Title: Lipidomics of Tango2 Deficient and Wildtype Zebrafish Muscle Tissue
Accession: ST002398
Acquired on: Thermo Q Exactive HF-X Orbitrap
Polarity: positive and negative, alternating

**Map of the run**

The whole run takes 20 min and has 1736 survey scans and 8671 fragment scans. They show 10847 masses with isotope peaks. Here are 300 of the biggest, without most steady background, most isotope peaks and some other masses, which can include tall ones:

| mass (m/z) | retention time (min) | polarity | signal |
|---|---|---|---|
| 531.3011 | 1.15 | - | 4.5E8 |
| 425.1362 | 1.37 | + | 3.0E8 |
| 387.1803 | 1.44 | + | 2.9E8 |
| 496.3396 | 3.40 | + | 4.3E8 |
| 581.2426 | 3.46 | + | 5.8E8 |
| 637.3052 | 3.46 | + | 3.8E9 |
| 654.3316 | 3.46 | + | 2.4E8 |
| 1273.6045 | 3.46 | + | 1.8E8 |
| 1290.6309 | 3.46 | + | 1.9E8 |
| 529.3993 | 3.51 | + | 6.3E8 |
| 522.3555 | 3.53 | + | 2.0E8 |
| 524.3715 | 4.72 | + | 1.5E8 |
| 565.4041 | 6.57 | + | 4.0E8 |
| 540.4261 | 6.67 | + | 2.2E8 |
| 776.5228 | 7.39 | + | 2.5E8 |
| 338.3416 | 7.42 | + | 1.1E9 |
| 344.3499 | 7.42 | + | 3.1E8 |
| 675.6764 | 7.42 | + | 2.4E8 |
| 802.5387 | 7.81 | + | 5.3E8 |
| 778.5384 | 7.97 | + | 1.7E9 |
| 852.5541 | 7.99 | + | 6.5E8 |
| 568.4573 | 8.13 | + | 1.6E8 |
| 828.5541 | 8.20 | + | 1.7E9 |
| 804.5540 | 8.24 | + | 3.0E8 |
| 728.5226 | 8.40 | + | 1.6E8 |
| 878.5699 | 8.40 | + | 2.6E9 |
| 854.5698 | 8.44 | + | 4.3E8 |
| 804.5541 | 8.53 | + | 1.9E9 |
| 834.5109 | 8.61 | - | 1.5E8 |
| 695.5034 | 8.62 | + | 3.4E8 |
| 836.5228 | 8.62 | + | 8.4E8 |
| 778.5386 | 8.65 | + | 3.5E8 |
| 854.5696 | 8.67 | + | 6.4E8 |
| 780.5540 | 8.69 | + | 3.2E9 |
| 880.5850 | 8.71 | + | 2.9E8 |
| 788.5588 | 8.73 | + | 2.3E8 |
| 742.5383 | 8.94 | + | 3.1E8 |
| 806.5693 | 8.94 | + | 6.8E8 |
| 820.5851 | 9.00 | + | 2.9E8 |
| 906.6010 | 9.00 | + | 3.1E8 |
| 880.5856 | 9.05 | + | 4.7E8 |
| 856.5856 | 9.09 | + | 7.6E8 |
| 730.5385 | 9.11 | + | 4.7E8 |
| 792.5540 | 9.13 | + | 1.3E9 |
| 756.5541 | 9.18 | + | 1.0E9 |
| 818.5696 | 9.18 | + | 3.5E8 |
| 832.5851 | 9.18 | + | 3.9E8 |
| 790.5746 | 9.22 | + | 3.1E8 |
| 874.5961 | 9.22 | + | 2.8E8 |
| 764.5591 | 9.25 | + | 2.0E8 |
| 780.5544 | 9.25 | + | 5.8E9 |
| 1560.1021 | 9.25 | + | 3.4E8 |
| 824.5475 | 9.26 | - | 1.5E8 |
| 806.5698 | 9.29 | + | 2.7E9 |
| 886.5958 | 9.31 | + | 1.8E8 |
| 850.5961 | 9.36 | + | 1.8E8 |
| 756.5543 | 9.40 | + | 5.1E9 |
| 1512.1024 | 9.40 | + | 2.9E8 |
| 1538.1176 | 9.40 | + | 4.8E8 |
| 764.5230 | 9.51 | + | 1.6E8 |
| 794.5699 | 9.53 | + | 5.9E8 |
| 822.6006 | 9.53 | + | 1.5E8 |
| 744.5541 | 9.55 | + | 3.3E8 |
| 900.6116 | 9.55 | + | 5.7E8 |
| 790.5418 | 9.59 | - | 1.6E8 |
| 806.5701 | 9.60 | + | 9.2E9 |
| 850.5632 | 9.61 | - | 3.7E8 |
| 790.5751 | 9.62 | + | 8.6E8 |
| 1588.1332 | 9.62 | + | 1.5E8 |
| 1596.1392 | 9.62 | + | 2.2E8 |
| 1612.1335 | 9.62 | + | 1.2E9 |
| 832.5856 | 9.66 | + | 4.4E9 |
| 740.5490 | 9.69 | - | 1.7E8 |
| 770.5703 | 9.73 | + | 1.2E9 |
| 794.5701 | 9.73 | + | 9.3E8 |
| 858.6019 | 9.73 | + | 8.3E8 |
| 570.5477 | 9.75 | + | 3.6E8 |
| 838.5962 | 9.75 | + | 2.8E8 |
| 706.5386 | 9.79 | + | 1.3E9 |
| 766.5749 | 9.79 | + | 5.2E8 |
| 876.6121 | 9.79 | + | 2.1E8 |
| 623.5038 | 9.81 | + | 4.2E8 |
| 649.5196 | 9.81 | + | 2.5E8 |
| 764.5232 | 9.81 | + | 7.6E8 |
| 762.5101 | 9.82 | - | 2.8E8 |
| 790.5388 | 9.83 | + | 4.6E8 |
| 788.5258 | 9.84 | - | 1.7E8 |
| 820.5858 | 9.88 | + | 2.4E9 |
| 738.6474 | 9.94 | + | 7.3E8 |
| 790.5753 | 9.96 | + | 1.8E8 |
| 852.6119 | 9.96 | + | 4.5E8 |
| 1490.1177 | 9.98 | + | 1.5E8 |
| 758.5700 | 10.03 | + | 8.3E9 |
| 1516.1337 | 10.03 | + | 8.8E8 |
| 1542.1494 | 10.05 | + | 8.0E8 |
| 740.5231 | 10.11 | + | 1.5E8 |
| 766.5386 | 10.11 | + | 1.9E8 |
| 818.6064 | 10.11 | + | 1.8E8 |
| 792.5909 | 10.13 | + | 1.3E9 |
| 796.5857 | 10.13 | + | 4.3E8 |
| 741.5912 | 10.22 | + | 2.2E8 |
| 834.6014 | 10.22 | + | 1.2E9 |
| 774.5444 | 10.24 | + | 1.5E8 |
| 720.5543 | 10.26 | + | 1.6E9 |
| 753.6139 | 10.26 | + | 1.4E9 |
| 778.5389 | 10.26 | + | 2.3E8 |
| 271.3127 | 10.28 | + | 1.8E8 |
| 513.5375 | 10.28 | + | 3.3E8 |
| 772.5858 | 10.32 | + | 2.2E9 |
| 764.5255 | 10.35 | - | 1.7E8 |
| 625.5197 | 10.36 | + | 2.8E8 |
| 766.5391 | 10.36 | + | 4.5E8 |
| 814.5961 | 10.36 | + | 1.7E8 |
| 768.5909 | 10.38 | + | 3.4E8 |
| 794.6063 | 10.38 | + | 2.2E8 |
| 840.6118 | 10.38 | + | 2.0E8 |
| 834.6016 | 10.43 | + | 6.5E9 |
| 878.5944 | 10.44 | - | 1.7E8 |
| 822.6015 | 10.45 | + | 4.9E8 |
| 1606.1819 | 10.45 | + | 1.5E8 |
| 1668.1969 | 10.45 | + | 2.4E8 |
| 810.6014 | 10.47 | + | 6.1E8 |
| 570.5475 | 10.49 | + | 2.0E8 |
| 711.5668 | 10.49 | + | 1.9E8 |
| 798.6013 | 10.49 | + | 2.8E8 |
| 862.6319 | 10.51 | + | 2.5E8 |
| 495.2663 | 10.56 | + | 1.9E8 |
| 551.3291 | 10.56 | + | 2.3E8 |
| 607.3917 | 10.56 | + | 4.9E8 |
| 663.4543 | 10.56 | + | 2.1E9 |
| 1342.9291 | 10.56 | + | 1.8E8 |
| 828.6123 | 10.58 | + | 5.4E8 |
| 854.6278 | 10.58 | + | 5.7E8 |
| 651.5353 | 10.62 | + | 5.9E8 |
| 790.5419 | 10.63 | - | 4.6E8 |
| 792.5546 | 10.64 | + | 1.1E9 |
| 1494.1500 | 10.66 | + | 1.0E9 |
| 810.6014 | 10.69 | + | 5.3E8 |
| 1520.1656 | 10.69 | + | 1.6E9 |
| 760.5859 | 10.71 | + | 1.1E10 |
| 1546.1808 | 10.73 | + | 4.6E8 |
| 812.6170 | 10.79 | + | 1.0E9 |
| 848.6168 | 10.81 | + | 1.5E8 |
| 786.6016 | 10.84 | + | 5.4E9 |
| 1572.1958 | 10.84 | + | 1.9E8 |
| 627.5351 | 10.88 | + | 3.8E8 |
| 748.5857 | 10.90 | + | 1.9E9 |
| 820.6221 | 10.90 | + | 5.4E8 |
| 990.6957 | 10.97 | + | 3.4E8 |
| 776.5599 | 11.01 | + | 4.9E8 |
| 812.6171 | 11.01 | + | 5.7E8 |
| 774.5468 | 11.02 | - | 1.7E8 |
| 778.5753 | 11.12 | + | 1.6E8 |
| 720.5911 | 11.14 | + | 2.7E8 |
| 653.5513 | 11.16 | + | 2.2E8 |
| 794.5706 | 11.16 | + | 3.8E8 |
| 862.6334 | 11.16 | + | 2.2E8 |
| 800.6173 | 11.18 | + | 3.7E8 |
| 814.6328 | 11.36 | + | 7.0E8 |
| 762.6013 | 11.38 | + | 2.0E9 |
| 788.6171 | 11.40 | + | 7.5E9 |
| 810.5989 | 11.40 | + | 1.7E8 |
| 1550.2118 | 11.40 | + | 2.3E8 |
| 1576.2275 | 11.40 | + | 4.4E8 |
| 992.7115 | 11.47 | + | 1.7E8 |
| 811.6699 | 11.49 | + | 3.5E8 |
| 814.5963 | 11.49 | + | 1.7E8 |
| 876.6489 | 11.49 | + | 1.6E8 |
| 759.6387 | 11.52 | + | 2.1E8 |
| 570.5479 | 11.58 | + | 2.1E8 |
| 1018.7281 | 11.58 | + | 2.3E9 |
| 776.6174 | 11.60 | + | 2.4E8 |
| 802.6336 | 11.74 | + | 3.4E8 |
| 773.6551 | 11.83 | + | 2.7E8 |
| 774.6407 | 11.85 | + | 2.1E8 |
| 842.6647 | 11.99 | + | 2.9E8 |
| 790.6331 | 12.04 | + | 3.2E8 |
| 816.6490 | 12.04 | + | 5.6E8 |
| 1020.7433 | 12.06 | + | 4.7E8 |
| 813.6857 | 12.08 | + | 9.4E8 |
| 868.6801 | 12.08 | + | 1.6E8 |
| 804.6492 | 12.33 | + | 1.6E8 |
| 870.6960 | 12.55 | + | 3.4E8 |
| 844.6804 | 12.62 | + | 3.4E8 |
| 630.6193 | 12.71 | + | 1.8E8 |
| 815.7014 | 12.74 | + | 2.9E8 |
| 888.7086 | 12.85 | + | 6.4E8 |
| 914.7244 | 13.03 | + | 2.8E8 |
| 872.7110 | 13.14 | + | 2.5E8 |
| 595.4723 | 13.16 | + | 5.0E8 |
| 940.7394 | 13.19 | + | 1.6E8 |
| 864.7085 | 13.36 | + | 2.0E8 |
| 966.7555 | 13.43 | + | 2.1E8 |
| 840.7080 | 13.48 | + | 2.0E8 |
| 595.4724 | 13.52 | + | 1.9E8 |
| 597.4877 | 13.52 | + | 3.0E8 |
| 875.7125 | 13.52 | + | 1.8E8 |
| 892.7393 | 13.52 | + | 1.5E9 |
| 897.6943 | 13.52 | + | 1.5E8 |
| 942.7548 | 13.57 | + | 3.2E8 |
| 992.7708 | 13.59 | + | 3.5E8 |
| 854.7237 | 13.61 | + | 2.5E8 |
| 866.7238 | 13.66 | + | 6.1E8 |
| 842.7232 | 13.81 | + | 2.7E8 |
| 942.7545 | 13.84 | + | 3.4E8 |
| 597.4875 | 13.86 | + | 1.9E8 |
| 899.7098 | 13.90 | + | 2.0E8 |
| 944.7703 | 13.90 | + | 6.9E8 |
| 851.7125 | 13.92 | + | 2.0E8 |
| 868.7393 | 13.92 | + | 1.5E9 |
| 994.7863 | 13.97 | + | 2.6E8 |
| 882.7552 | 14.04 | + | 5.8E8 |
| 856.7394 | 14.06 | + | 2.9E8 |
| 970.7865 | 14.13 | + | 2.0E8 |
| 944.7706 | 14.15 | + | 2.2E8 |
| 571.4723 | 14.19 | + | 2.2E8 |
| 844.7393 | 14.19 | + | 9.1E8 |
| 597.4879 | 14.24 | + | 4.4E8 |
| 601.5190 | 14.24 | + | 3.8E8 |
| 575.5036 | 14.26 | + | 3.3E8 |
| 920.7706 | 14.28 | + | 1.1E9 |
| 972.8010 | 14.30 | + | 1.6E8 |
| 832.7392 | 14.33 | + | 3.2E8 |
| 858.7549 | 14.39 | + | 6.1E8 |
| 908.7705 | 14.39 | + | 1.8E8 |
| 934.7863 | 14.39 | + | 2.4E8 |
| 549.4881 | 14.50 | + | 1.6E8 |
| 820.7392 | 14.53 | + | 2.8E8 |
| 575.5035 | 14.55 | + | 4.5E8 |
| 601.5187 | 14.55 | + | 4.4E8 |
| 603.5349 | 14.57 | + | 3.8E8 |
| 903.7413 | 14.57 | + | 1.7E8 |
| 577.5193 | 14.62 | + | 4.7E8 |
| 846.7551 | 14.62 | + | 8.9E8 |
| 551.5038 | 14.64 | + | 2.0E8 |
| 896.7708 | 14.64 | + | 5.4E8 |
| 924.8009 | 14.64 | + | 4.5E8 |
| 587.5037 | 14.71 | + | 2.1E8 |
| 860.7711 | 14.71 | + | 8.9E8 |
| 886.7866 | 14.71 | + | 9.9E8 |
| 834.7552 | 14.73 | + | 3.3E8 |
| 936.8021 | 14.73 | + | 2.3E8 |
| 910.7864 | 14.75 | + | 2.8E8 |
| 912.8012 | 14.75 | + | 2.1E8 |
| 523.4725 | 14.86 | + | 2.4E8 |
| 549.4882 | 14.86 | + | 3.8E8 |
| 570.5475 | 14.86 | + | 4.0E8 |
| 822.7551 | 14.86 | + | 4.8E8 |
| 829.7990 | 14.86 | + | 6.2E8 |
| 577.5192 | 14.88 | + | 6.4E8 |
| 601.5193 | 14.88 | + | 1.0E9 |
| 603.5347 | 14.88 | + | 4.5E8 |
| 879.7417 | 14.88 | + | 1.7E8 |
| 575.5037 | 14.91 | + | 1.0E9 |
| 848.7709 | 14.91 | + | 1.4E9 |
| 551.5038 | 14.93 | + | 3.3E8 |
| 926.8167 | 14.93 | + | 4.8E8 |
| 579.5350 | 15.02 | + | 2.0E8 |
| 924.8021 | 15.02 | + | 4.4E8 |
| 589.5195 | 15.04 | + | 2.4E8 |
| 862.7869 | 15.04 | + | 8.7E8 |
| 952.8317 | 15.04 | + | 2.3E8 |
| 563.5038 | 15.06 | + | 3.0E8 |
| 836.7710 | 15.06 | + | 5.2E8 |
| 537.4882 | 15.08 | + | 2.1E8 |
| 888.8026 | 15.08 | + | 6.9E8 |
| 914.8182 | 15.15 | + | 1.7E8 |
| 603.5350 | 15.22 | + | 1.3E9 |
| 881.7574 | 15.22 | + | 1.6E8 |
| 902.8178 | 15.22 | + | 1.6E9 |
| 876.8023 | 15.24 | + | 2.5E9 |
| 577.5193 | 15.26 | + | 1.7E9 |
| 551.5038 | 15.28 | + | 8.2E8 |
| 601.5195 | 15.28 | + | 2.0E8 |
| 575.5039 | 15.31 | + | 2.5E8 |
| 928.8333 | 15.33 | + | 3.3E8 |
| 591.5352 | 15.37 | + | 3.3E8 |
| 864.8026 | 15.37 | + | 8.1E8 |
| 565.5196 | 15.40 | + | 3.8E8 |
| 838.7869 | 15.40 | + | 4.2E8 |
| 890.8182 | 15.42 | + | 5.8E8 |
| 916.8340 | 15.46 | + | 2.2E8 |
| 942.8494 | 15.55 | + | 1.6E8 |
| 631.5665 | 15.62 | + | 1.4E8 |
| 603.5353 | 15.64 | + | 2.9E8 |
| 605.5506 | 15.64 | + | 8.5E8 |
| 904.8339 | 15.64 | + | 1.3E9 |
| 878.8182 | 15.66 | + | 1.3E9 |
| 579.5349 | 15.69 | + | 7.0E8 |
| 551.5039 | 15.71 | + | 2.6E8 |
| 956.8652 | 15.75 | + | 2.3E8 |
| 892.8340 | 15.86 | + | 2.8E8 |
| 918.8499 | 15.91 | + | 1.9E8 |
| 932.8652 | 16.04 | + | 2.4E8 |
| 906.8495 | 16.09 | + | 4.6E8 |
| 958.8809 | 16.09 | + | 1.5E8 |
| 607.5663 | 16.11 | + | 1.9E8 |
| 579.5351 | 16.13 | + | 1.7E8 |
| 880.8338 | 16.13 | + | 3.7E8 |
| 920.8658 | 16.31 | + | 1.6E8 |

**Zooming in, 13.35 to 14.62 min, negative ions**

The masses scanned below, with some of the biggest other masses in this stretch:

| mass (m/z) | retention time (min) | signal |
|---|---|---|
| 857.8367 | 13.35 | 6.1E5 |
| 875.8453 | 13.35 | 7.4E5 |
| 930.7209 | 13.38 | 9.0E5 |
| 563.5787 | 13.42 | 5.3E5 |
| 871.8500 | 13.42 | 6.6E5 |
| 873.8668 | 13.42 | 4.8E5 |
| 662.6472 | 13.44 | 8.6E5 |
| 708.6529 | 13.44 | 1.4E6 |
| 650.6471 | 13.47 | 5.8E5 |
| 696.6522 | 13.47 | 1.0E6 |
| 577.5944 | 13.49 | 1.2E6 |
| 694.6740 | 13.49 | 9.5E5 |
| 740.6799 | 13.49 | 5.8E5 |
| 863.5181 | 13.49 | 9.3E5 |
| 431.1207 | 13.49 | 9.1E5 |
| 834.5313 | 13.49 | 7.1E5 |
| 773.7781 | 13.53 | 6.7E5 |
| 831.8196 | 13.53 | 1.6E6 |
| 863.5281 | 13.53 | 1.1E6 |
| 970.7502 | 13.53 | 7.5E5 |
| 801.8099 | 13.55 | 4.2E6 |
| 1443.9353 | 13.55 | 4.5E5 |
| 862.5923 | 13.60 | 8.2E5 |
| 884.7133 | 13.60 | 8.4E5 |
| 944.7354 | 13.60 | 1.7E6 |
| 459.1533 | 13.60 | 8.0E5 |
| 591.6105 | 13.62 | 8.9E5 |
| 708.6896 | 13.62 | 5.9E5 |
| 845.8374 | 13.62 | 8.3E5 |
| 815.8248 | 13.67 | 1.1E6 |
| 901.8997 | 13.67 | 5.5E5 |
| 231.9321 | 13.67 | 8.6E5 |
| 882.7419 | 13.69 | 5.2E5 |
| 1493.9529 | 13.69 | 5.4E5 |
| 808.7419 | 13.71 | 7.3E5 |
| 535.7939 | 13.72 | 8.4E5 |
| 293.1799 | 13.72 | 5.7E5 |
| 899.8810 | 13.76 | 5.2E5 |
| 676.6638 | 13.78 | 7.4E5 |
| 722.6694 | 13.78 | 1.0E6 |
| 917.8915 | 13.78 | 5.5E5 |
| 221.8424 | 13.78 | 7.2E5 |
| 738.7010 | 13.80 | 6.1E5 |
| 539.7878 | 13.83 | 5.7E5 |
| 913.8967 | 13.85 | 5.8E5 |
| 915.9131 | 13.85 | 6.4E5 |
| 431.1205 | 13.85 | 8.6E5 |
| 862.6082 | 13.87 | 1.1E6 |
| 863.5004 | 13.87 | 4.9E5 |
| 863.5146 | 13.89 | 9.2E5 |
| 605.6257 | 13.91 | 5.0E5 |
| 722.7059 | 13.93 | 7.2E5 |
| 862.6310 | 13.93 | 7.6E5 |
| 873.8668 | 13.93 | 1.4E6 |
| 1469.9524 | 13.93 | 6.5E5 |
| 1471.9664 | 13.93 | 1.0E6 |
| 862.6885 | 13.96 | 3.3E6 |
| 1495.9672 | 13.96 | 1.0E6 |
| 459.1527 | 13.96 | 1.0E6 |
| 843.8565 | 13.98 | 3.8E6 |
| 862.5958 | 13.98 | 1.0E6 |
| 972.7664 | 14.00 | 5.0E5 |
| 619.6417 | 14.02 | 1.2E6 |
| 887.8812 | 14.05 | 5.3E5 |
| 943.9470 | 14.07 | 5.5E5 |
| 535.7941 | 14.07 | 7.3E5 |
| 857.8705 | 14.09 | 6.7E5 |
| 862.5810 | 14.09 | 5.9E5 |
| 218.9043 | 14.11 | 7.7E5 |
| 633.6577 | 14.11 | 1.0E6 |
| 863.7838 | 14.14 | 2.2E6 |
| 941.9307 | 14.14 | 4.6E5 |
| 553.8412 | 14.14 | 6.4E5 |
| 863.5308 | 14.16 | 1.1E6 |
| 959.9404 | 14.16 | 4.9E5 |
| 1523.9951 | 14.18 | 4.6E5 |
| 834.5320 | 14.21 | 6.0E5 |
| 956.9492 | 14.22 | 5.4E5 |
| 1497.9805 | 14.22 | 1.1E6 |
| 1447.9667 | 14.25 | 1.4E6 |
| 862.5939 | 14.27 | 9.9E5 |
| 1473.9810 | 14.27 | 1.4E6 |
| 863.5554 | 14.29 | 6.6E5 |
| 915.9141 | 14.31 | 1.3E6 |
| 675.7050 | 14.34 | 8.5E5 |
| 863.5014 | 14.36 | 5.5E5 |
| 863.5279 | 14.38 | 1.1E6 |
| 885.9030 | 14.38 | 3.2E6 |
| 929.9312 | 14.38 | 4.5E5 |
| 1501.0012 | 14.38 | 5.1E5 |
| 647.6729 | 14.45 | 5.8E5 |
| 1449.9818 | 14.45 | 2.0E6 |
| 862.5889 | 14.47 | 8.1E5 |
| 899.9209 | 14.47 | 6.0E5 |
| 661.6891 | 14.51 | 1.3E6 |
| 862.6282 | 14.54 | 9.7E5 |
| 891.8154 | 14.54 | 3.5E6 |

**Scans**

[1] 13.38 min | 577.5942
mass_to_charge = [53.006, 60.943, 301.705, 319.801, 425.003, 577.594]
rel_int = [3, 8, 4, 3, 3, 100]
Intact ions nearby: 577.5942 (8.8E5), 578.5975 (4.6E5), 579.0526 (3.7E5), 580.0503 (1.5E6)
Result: Likely inorganic or metal-containing ion.

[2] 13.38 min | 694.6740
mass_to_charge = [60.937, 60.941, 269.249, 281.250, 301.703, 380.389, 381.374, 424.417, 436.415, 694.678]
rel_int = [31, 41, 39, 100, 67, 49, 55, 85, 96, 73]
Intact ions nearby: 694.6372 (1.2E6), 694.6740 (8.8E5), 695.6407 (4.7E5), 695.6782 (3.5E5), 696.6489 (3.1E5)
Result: Likely the lipid Cer 44:0;O3 (C44H89NO4, [M-H]-). The spectrum may be mixed.

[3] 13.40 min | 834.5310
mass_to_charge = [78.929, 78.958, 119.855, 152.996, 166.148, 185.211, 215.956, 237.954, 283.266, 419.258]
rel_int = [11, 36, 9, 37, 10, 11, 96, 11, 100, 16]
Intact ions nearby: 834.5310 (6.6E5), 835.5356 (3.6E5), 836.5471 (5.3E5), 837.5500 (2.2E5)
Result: Likely the lipid PS 40:6 (C46H78NO10P, [M-H]-).
Annotated peaks:
152.996 = C3H6O5P-
215.956 = C2H3NO9P-
237.954 = C5H3O9P-•
283.266 = C18H35O2-
419.258 = C21H40O6P-

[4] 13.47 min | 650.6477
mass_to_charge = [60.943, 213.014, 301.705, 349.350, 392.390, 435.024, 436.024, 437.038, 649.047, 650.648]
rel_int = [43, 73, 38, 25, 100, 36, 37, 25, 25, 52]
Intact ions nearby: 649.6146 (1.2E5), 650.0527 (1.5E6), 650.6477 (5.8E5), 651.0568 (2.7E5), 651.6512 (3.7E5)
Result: Likely the lipid Cer 42:0;O2 (C42H85NO3, [M-H]-). The spectrum may be mixed.

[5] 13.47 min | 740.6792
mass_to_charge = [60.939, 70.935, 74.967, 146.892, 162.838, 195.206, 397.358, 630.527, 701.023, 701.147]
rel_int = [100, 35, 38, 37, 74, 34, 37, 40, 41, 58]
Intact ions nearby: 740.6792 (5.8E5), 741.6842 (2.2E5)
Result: Appears at about the same time as scan 2, and together they fit one molecule, C44H89NO4, as [M-H]- there and [M+HCOO]- here. That would make the ion C45H90NO6-.

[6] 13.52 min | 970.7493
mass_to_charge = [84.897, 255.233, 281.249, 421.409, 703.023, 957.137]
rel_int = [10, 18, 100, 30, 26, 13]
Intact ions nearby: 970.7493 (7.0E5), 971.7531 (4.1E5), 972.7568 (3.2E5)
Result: Best ion formula, uncertain: C55H105NO10P-.
Annotated peaks:
255.233 = C16H31O2-
281.249 = C18H33O2-
421.409 = C28H53O2-

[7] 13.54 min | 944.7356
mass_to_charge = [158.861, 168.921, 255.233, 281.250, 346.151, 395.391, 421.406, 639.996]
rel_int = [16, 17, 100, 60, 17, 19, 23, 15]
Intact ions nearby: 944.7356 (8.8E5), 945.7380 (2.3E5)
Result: Ion C53H103NO10P-, likely [M+HCOO]- of C52H102NO8P; structure open. A better scan would help confirm this.
Annotated peaks:
255.233 = C16H31O2-
281.250 = C18H33O2-
395.391 = C26H51O2-
421.406 = C28H53O2-

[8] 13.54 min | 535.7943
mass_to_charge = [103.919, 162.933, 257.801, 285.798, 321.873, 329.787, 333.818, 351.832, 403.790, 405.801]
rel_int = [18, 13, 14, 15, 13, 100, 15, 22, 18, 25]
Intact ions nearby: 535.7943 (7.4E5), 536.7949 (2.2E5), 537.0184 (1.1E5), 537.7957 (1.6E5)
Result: Likely inorganic or metal-containing ion.

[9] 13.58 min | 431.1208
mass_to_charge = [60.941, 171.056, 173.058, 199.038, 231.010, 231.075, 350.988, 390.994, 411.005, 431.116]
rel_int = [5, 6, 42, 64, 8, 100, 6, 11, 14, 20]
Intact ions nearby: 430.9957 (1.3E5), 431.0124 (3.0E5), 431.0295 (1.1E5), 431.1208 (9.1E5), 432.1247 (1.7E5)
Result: Formula candidates: C19H19N4O8-, score 0.34. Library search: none.

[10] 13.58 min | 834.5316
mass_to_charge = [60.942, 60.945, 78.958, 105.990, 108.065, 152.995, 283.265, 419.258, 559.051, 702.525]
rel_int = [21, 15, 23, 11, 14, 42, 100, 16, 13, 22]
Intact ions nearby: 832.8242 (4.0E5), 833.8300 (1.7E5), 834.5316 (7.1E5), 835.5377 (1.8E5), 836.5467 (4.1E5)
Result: Ion C46H77NO10P-, likely [M-H]- of C46H78NO10P; structure open. Likely class: Glycerophospholipids.
Annotated peaks:
283.265 = C18H35O2-
419.258 = C21H40O6P-
702.525 = C42H73NO5P-

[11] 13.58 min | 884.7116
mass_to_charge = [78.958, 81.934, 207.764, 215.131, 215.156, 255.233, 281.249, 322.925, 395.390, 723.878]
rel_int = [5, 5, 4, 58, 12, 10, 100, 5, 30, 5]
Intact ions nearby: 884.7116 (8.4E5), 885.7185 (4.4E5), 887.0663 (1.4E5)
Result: Best ion formula, uncertain: C51H99NO8P-.
Annotated peaks:
215.131 = C11H19O4-
255.233 = C16H31O2-
281.249 = C18H33O2-
395.390 = C26H51O2-
Ranked candidates for C51H100NO8P [M-H]-:
CCCCCCCCC=CCCCCCCCC(=O)OC(COC(=O)CCCCCCCCCCCCCCCCCCCCCCCCC)COP(=O)(O)OCCN(C)C (in silico), p=0.06
CCCCCCCCC=CCCCCCCCC(=O)OCC(COP(=O)(O)OCCN(C)C)OC(=O)CCCCCCCCCCCCCCCCCCCCCCCCC (in silico), p=0.05
something else, p=0.89

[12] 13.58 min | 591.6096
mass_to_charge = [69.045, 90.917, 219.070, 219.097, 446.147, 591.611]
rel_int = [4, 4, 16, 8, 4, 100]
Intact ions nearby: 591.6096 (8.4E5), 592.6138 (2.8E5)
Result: Best ion formula, uncertain: C40H79O2-.

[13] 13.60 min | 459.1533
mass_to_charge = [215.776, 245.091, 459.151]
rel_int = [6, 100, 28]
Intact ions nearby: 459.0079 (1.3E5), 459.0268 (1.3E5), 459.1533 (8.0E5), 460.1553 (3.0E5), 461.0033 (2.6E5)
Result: Formula candidates: C21H23N4O8-, score 0.32. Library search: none.

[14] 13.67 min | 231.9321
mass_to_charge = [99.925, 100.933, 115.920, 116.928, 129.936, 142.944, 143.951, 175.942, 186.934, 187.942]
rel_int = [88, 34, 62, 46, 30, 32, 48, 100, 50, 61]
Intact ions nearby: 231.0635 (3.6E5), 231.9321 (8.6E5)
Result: Likely inorganic or metal-containing ion.

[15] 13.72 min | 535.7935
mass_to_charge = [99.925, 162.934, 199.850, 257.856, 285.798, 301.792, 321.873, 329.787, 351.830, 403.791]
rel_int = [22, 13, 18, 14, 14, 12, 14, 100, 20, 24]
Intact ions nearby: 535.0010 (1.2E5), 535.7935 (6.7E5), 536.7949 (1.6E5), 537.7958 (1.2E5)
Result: Likely inorganic or metal-containing ion.

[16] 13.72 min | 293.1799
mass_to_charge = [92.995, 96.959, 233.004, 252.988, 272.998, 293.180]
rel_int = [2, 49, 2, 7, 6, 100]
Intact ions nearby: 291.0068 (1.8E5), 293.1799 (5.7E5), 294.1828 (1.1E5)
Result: Ion C14H29O4S-, likely [M-H]- of C14H30O4S; structure open.

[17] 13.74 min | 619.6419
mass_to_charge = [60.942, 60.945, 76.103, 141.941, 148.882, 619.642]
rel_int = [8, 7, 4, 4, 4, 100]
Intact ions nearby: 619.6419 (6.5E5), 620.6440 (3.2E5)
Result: Likely inorganic or metal-containing ion.

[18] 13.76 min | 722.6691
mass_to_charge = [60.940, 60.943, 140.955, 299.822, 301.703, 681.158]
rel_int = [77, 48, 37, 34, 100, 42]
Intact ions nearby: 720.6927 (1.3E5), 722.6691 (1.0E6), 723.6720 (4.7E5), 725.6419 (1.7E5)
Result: Best ion formula, uncertain: C45H88NO5-. Another ion of the same compound would help confirm this. Some main peaks are unassigned, so the spectrum may be mixed.

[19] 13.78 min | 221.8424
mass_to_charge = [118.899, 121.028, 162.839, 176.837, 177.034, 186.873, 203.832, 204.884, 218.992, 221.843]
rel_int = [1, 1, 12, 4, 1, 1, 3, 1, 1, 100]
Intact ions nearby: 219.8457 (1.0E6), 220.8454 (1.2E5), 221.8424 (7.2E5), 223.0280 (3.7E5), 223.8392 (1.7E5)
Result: Likely inorganic or metal-containing ion.

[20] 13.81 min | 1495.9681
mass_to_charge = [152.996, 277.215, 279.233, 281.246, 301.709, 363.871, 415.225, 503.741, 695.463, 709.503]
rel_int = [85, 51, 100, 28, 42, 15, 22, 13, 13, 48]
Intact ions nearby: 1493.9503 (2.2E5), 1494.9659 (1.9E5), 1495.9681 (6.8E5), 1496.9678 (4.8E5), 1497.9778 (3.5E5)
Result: Best ion formula, uncertain: C83H142NaO17P2-. Another ion of the same compound would help confirm this.
Annotated peaks:
277.215 = C16H30NaO2-
279.233 = C18H31O2-
281.246 = C16H34NaO2-
415.225 = C19H37NaO6P-

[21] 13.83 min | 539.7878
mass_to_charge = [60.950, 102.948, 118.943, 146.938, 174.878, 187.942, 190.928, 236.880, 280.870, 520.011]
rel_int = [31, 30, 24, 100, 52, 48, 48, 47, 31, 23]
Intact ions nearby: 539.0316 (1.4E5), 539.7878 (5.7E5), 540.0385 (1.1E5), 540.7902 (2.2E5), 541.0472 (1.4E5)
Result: Likely inorganic or metal-containing ion.

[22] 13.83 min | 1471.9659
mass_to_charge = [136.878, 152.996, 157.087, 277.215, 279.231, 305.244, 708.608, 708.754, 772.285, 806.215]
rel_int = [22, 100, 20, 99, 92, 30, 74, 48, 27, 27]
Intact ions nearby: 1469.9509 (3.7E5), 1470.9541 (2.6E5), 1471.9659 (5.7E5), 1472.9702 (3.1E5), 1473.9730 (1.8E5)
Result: Best ion formula, uncertain: C83H141O17P2-.

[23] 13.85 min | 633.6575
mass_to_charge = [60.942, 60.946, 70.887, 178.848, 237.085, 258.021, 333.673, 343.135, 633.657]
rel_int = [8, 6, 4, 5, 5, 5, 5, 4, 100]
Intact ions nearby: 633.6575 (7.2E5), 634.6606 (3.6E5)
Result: Likely inorganic or metal-containing ion.

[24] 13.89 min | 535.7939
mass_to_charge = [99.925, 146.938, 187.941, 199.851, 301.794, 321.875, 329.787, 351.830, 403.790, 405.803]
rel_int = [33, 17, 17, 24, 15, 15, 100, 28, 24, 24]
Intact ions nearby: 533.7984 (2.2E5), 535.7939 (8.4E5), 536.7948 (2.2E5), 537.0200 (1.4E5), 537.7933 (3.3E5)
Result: Likely inorganic or metal-containing ion.

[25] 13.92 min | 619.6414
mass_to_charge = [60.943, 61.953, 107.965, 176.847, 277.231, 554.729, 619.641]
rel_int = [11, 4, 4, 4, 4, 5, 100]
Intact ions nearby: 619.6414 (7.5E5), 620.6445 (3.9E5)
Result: Likely inorganic or metal-containing ion.

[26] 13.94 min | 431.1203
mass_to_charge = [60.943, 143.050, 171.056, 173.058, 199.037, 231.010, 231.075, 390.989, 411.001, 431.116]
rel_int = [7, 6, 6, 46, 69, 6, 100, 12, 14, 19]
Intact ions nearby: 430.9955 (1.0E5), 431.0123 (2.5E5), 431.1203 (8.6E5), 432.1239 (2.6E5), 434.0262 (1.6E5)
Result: Fragments with one fitting formula: 173.058 C6H9N2O4-. Formula candidates: C19H19N4O8-, score 0.10. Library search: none.

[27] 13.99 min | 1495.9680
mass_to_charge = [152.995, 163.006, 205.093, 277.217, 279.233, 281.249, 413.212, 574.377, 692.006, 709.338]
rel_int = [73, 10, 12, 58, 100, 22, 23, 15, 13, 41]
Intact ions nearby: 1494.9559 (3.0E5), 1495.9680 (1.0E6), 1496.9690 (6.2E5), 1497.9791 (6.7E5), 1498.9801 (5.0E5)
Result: Best ion formula, uncertain: C85H141O17P2-.

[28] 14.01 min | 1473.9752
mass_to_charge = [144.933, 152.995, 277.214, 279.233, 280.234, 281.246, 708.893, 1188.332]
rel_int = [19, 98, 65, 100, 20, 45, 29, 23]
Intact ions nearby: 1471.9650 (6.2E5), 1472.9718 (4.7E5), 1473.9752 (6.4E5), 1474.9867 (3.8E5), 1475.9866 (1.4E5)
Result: Best ion formula, uncertain: C83H143O17P2-. A better scan would help confirm this.

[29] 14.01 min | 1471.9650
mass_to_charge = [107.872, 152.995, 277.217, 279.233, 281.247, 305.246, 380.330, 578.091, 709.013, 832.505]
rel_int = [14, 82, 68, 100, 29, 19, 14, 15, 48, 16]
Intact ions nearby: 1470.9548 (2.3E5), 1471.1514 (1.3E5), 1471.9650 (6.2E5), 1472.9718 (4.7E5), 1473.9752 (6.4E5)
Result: Best ion formula, uncertain: C83H139O17P2-. The selected precursor is its M+2 isotope peak.

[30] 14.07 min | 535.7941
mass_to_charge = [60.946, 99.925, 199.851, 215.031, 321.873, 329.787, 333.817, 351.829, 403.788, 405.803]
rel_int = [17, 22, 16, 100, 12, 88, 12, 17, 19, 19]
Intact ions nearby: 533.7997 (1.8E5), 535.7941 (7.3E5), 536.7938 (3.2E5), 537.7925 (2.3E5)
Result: Likely inorganic or metal-containing ion.

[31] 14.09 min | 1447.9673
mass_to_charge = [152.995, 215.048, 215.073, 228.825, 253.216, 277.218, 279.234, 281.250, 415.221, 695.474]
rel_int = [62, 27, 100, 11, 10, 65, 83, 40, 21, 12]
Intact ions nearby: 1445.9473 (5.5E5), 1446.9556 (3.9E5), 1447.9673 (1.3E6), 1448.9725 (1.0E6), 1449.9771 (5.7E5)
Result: Ion C81H141O17P2-, likely [M-H]- of C81H142O17P2; structure open.
Annotated peaks:
215.073 = C13H11O3-
277.218 = C18H29O2-
279.234 = C18H31O2-
281.250 = C18H33O2-

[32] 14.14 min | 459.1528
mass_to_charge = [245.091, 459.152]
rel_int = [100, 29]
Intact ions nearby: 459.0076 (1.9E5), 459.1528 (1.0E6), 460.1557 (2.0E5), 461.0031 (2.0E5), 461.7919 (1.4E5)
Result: Formula candidates: C21H23N4O8-, score 0.35. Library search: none.

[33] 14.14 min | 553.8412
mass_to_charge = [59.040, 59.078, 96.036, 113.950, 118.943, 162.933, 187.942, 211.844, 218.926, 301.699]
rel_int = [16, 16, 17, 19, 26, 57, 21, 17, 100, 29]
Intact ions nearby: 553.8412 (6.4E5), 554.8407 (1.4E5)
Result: Likely inorganic or metal-containing ion.

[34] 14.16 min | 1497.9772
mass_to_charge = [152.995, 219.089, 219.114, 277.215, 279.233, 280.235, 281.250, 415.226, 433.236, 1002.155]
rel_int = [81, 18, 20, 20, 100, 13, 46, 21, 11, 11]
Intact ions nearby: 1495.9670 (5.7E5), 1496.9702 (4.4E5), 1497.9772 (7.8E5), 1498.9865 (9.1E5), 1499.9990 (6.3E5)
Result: Best ion formula, uncertain: C85H143O17P2-.

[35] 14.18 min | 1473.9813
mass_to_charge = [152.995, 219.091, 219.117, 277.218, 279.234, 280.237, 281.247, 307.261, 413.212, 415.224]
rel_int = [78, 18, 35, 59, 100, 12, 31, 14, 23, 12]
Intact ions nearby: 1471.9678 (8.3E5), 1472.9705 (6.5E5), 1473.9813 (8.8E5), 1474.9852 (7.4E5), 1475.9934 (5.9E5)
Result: Best ion formula, uncertain: C83H143O17P2-.
Annotated peaks:
219.117 = C10H20O3P-
277.218 = C18H29O2-
279.234 = C18H31O2-
413.212 = C21H34O6P-

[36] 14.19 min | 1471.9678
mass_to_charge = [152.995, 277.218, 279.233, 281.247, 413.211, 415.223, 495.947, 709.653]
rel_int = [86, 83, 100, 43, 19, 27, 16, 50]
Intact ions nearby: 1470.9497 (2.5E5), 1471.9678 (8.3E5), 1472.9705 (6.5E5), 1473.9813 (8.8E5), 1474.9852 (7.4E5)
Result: Best ion formula, uncertain: C83H141O17P2-. Likely class: Glycerophospholipids.
Annotated peaks:
277.218 = C18H29O2-
279.233 = C18H31O2-
413.211 = C21H34O6P-
495.947 = C14H10O16P2-•

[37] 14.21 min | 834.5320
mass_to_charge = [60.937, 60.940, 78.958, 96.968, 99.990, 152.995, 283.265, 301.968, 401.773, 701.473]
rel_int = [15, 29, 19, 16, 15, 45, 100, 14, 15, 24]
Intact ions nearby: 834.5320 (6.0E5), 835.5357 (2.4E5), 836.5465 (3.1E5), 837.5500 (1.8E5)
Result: Best ion formula, uncertain: C46H77NO10P-.

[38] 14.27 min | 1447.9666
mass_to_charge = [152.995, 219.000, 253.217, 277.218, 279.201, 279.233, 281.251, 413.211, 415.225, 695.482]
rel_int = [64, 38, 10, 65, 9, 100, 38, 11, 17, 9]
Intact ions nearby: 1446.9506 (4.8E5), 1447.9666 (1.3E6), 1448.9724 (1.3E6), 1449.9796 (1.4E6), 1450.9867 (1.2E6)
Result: Ion C81H141O17P2-, likely [M-H]- of C81H142O17P2; structure open. Likely class: Glycerophospholipids.
Annotated peaks:
253.217 = C16H29O2-
277.218 = C18H29O2-
279.233 = C18H31O2-
281.251 = C18H33O2-
413.211 = C21H34O6P-

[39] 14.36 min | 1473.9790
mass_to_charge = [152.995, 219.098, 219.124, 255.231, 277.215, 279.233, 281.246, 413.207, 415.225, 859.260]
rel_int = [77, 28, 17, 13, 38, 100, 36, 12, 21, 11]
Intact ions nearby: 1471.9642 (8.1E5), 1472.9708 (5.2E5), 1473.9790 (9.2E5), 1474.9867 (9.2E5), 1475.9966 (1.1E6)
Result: Best ion formula, uncertain: C81H144NaO17P2-. Another ion of the same compound would help confirm this.
Annotated peaks:
219.124 = C10H19O5-
277.215 = C16H30NaO2-
281.246 = C16H34NaO2-
415.225 = C19H37NaO6P-

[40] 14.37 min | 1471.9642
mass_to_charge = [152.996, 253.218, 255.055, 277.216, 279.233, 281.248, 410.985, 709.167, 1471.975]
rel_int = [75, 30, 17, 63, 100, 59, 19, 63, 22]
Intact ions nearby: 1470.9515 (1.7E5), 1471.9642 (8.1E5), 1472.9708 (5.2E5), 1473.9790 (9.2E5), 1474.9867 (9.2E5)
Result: Best ion formula, uncertain: C83H141O17P2-. Likely class: Glycerophospholipids.
Annotated peaks:
152.996 = C3H6O5P-
253.218 = C16H29O2-
279.233 = C18H31O2-
1471.975 = C83H141O17P2- precursor

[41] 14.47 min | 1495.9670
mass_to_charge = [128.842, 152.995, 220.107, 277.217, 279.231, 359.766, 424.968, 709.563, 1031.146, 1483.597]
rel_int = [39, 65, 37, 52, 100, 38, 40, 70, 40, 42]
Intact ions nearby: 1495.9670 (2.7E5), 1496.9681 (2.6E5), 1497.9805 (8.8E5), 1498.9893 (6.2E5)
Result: Best ion formula, uncertain: C85H141O17P2-. A better scan would help confirm this. Some main peaks are unassigned, so the spectrum may be mixed.

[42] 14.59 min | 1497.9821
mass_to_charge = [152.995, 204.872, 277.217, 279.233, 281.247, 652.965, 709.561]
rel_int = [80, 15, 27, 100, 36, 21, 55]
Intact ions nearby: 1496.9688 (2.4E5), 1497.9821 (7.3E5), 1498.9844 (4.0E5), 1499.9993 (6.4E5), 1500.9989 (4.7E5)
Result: Tentatively the lipid CL 74:8 (C83H146O17P2, [M+Na-2H]-). Another ion of the same compound would help confirm this.
Annotated peaks:
152.995 = CH7NaO5P-
277.217 = C16H30NaO2-
279.233 = C18H31O2-
281.247 = C16H34NaO2-

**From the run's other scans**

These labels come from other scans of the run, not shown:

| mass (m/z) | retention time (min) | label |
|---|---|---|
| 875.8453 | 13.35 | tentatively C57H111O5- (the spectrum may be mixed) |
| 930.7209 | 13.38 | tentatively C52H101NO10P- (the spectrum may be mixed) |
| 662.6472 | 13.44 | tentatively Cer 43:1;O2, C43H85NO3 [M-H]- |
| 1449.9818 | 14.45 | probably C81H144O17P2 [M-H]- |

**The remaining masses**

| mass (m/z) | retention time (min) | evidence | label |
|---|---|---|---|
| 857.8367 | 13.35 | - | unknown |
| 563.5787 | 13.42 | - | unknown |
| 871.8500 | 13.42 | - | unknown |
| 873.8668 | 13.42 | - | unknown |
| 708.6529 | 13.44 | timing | probably [M+HCOO]- of the molecule that gives 662.6472 (tentatively Cer 43:1;O2) |
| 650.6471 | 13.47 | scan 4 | likely Cer 42:0;O2, C42H85NO3 [M-H]- (the spectrum may be mixed) |
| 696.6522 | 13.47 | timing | probably [M+HCOO]- of the molecule that gives 650.6471 (likely Cer 42:0;O2) |
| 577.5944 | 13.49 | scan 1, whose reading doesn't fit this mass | unknown |
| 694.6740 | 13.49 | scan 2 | likely Cer 44:0;O3, C44H89NO4 [M-H]- (the spectrum may be mixed) |
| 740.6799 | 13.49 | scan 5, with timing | probably [M+HCOO]- of the molecule that gives 694.6740 (likely Cer 44:0;O3) |
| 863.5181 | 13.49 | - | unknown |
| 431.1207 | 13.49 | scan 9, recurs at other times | unknown (perhaps background, or a peak's tail) |
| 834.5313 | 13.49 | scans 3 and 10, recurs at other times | likely PS 40:6, C46H78NO10P [M-H]- (perhaps background, or a peak's tail) |
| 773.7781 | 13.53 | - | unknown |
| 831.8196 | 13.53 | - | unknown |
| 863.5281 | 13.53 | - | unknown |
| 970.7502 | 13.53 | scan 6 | tentatively C55H105NO10P- |
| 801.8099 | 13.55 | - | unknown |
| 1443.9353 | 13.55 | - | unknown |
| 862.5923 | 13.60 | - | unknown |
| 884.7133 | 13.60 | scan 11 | tentatively C51H99NO8P- |
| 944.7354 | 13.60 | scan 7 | probably C52H102NO8P [M+HCOO]- |
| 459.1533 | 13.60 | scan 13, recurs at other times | unknown (perhaps background, or a peak's tail) |
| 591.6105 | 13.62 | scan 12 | tentatively C40H79O2- |
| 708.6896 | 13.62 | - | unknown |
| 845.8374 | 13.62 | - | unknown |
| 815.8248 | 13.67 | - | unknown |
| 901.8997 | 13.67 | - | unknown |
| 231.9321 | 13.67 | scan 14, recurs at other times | probably an inorganic or metal-containing ion (perhaps background, or a peak's tail) |
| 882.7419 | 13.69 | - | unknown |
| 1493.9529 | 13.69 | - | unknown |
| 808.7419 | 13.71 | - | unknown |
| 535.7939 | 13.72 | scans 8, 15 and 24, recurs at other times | probably an inorganic or metal-containing ion (perhaps background, or a peak's tail) |
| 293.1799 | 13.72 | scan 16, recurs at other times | probably C14H30O4S [M-H]- (perhaps background, or a peak's tail) |
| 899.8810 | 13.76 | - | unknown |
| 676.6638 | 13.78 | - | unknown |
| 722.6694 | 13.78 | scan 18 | tentatively C45H88NO5- (the spectrum may be mixed) |
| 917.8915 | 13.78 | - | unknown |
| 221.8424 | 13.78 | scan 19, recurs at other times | probably an inorganic or metal-containing ion (perhaps background, or a peak's tail) |
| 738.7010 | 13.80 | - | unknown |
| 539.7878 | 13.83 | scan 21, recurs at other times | probably an inorganic or metal-containing ion (perhaps background, or a peak's tail) |
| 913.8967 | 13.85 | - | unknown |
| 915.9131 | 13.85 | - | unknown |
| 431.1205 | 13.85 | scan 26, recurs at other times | unknown (perhaps background, or a peak's tail) |
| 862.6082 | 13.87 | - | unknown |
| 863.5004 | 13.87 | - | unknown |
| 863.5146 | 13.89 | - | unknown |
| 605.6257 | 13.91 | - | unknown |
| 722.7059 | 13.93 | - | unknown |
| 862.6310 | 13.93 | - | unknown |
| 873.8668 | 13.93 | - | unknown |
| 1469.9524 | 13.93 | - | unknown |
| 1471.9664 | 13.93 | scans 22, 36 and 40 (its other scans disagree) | tentatively C83H141O17P2- |
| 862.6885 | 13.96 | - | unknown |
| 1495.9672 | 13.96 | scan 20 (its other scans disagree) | tentatively C83H142NaO17P2- |
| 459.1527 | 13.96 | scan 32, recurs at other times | unknown (perhaps background, or a peak's tail) |
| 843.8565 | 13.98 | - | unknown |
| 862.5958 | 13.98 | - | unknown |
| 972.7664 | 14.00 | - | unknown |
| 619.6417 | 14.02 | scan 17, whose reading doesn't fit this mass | unknown |
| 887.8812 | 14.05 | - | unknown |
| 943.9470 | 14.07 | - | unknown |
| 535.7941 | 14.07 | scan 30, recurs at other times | probably an inorganic or metal-containing ion (perhaps background, or a peak's tail) |
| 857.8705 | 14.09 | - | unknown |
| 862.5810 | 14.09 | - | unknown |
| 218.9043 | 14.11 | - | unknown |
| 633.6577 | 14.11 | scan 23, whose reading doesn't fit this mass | unknown |
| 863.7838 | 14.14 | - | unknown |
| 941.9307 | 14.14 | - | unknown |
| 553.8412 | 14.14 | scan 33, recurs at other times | probably an inorganic or metal-containing ion (perhaps background, or a peak's tail) |
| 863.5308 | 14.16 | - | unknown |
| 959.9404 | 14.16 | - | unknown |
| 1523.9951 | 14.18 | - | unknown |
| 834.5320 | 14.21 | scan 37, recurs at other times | tentatively C46H77NO10P- (perhaps background, or a peak's tail) |
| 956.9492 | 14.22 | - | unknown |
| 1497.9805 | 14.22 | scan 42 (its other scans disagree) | tentatively CL 74:8, C83H146O17P2 [M+Na-2H]- |
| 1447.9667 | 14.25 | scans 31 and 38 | probably C81H142O17P2 [M-H]- |
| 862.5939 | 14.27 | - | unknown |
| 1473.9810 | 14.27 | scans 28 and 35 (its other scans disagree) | tentatively C83H143O17P2- |
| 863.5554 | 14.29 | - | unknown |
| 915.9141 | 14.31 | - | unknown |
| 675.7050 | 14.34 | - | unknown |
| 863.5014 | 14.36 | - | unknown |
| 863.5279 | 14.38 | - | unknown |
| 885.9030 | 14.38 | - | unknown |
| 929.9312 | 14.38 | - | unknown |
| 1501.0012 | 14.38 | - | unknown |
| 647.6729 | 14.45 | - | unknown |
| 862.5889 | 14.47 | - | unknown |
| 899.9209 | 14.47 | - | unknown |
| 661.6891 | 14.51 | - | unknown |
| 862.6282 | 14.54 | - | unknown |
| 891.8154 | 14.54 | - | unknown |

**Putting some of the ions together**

- At 13.44 min, 2 masses probably come from one molecule, tentatively Cer 43:1;O2 (C43H85NO3): 662.6472 [M-H]- and 708.6529 [M+HCOO]-.
- At 13.47 min, 2 masses probably come from one molecule, likely Cer 42:0;O2 (C42H85NO3): 650.6471 [M-H]- and 696.6522 [M+HCOO]-.
- At 13.49 min, 2 masses probably come from one molecule, likely Cer 44:0;O3 (C44H89NO4): 694.6740 [M-H]- and 740.6799 [M+HCOO]-.